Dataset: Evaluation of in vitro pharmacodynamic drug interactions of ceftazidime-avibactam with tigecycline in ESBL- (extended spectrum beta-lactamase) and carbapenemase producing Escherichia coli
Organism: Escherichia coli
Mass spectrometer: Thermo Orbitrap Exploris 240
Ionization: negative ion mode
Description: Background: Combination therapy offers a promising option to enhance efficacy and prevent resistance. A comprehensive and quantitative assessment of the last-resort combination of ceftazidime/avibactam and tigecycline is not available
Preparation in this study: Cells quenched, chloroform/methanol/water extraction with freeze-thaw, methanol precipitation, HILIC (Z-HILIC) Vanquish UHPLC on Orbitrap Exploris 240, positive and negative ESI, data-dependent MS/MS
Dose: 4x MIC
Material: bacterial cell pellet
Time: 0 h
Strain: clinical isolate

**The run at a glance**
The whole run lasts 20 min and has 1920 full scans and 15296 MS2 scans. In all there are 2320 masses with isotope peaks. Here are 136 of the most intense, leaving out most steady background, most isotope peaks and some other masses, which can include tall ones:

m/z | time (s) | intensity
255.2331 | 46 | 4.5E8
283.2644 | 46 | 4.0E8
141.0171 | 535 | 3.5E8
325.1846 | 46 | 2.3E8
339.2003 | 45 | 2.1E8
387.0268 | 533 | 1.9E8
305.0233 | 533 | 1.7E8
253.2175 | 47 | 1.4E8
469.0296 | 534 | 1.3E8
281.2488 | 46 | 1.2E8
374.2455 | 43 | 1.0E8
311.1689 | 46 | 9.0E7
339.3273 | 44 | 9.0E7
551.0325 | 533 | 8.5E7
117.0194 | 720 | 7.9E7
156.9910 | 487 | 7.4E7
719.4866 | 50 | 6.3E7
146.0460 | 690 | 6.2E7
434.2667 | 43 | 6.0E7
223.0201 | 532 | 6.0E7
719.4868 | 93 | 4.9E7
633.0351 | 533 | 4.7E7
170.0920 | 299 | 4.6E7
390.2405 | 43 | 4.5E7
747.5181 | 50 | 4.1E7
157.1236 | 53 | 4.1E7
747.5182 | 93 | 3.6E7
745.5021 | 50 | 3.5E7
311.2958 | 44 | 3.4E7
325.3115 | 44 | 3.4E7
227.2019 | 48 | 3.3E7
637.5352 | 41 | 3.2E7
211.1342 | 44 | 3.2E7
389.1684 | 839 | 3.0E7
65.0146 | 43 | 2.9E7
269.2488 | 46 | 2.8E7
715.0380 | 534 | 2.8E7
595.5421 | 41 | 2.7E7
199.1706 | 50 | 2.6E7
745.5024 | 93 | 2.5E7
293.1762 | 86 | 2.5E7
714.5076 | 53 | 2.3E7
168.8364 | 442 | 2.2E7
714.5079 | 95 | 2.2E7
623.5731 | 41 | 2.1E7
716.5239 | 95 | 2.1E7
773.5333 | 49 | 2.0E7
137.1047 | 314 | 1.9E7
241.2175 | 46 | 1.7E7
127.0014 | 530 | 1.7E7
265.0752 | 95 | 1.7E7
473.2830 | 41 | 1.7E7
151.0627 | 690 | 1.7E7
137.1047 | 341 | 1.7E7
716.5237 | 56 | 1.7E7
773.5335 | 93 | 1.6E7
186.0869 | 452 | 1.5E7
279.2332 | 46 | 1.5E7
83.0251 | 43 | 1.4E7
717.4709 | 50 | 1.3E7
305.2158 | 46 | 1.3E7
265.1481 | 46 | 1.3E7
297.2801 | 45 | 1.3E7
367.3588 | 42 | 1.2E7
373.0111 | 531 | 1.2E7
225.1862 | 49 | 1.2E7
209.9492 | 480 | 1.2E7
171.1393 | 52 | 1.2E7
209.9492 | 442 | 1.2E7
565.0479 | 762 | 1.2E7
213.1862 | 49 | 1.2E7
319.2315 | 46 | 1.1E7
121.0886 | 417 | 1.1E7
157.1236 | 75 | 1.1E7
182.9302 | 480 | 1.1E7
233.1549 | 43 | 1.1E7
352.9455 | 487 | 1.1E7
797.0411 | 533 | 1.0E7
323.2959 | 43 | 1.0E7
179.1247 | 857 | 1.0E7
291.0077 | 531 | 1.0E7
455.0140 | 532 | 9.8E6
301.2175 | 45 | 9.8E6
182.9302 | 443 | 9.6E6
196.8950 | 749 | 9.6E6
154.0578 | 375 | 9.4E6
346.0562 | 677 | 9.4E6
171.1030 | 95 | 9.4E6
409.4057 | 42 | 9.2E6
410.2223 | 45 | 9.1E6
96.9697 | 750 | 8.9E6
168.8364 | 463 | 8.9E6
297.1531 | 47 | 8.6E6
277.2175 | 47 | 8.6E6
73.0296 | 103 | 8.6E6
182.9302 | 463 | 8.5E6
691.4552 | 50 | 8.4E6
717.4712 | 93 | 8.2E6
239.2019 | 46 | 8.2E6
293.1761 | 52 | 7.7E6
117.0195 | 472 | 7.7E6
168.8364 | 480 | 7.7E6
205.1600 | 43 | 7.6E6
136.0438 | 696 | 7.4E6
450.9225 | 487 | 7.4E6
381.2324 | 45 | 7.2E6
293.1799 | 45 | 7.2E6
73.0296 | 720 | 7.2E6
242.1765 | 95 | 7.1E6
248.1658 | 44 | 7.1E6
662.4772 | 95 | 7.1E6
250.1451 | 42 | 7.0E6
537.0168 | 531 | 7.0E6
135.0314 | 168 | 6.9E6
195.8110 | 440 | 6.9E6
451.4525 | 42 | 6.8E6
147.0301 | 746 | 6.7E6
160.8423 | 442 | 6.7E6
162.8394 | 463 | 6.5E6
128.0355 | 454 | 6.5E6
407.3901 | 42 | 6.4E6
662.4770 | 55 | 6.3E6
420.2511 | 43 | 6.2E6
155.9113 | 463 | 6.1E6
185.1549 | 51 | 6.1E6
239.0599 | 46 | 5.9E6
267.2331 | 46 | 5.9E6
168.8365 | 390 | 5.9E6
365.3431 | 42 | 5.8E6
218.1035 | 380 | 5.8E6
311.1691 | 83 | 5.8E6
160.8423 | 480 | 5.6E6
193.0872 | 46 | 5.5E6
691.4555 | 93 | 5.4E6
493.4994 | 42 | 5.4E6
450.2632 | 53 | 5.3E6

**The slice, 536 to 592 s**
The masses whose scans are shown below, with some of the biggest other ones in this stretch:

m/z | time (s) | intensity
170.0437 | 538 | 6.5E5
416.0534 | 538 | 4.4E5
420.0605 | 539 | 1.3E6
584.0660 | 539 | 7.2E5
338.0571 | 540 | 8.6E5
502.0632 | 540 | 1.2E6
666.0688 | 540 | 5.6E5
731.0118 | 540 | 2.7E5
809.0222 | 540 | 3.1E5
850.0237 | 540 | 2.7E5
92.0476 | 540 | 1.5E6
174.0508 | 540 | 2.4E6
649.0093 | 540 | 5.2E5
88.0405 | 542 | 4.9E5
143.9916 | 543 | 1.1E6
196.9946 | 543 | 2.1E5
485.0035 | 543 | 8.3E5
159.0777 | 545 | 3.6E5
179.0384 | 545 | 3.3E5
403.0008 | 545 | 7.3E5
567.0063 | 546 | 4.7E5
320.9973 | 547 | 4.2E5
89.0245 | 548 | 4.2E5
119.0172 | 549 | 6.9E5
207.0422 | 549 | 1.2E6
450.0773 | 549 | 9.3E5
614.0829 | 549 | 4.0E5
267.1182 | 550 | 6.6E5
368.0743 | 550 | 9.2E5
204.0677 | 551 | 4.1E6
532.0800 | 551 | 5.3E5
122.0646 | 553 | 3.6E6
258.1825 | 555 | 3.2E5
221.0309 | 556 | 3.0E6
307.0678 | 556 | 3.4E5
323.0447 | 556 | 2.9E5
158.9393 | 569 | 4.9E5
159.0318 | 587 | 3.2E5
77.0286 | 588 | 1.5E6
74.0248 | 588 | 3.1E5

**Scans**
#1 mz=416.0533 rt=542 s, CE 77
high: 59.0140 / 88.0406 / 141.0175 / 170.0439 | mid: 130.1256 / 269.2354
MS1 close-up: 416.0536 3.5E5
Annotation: Ranked ion formulas (unconfirmed): C16H13F3N3O5S- 0.36.

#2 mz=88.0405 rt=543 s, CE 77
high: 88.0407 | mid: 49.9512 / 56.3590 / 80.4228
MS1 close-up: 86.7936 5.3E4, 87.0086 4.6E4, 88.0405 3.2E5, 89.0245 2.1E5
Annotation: The ion is C3H6NO2-. A better scan would help confirm this.

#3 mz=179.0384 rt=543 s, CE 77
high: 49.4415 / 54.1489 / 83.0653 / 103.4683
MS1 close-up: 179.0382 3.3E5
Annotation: Ion formula probably C6H11O4S-. A better scan would help confirm this. Much of the strong signal is not assigned to this ion.

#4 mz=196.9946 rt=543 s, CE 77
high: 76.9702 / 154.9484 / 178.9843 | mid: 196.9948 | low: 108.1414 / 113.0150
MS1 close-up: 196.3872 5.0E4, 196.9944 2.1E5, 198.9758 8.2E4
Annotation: Likely inorganic or metal-containing ion. A better scan would help confirm this.

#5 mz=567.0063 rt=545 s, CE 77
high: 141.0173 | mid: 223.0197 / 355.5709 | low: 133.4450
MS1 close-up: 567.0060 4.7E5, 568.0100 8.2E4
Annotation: Likely salt cluster ion: C12H21O16PNa5-.

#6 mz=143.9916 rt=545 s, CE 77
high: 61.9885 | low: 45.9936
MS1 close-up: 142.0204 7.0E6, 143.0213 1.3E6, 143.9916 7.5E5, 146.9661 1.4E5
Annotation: Likely salt cluster ion: C2H3NO5Na-.

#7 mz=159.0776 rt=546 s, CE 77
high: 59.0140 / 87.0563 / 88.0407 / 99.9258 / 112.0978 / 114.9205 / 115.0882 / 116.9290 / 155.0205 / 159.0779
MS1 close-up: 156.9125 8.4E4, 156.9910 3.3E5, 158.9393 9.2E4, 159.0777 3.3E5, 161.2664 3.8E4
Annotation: [M-H]- of C6H12N2O3; probably alanyl-L-alanine, CC(N)C(=O)NC(C)C(=O)O or a near isomer. Likely class: Carboxylic acids and derivatives.
Fragment ions:
159.0779 = C6H11N2O3- precursor
115.0882 = C5H11N2O- (CO2 lost)
88.0407 = C3H6NO2- (C3H5NO lost)
87.0563 = C3H7N2O- (C3H4O2 lost)
59.0140 = C2H3O2-

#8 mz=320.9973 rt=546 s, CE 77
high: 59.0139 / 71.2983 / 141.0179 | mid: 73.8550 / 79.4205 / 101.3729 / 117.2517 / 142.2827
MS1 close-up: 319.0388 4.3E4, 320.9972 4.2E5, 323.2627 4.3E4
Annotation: Likely salt cluster ion: C8H12O8Na2K-.

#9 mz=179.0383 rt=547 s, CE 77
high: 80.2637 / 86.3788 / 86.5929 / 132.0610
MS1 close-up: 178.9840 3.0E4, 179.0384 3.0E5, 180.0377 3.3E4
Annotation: The ion is C6H11O4S-. A better scan would help confirm this. Much of the strong signal is not assigned to this ion.

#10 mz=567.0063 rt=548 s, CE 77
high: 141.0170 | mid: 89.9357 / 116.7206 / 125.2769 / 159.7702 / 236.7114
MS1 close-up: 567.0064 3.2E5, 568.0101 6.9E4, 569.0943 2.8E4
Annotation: Likely salt cluster ion: C12H21O16PNa5-. A better scan would help confirm this.

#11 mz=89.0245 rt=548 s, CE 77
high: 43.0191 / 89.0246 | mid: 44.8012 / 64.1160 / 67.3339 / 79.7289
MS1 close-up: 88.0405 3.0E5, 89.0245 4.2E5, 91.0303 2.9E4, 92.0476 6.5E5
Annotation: The ion is C3H5O3-. A better scan would help confirm this.
Fragment ions:
89.0246 = C3H5O3- precursor
43.0191 = C2H3O- (CH2O2 lost)

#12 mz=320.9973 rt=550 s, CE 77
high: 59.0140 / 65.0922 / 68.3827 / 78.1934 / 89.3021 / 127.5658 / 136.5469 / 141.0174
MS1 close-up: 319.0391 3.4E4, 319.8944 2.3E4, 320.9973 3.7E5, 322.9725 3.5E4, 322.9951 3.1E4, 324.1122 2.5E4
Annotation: Likely salt cluster ion: C8H12O8Na2K-. A better scan would help confirm this.

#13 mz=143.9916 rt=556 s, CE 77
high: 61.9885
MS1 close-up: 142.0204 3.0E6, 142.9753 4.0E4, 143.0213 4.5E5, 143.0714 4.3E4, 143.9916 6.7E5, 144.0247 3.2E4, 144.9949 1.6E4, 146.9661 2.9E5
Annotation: Likely salt cluster ion: C2H3NO5Na-.

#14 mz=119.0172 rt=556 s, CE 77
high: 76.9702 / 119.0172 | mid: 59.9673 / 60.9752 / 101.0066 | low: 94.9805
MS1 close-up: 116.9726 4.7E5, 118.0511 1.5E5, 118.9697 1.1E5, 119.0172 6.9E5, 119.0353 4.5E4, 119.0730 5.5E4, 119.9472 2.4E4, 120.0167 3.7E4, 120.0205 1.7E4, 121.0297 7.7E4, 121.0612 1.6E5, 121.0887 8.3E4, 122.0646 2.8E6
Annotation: Ion formula probably C4H7O2S-. Likely class: Sulfonyls.
Fragment ions:
119.0172 = C4H7O2S- precursor
101.0066 = C4H5OS- (H2O lost)
76.9702 = CHO2S- (C3H6 lost)
60.9752 = CHOS- (C3H6O lost)

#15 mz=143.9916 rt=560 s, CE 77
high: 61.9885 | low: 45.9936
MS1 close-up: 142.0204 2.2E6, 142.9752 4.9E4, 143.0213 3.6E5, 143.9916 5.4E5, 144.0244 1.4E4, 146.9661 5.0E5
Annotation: Likely salt cluster ion: C2H3NO5Na-.

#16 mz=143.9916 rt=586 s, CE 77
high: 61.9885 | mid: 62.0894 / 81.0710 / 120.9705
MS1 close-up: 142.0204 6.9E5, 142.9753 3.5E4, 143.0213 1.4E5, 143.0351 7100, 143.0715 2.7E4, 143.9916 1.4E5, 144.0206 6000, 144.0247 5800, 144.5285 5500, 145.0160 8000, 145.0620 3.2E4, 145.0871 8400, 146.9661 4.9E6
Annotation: Likely salt cluster ion: C2H3NO5Na-. A better scan would help confirm this.

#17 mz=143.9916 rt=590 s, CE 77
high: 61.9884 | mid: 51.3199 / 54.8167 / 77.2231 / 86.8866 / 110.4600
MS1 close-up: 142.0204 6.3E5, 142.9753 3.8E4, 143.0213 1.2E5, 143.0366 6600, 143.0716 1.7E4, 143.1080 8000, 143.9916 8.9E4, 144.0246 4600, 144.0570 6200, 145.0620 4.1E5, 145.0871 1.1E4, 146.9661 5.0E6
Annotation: Likely salt cluster ion: C2H3NO5Na-. A better scan would help confirm this.

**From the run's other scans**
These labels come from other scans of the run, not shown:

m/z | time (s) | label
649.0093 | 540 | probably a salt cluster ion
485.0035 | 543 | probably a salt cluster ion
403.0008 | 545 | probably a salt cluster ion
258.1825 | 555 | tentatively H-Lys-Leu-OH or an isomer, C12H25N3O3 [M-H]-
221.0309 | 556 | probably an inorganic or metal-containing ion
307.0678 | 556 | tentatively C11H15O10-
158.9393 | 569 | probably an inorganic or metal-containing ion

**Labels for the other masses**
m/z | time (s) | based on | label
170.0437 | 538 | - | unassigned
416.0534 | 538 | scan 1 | unassigned
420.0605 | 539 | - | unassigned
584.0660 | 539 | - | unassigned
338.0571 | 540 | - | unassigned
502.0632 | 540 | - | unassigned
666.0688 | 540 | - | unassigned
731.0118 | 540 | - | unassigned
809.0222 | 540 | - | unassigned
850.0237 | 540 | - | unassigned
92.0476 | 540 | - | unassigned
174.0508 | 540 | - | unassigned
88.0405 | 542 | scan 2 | probably C3H6NO2-
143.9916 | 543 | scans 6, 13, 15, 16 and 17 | probably a salt cluster ion
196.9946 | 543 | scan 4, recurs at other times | probably an inorganic or metal-containing ion (perhaps background, or a peak's tail)
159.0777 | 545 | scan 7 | likely alanyl-L-alanine or an isomer, C6H12N2O3 [M-H]-
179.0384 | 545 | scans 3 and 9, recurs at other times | tentatively C6H11O4S- (the spectrum may be mixed) (perhaps background, or a peak's tail)
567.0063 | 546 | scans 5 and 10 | probably a salt cluster ion
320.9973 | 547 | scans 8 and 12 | probably a salt cluster ion
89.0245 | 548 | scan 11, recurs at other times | probably C3H5O3- (perhaps background, or a peak's tail)
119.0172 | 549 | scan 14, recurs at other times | tentatively C4H7O2S- (perhaps background, or a peak's tail)
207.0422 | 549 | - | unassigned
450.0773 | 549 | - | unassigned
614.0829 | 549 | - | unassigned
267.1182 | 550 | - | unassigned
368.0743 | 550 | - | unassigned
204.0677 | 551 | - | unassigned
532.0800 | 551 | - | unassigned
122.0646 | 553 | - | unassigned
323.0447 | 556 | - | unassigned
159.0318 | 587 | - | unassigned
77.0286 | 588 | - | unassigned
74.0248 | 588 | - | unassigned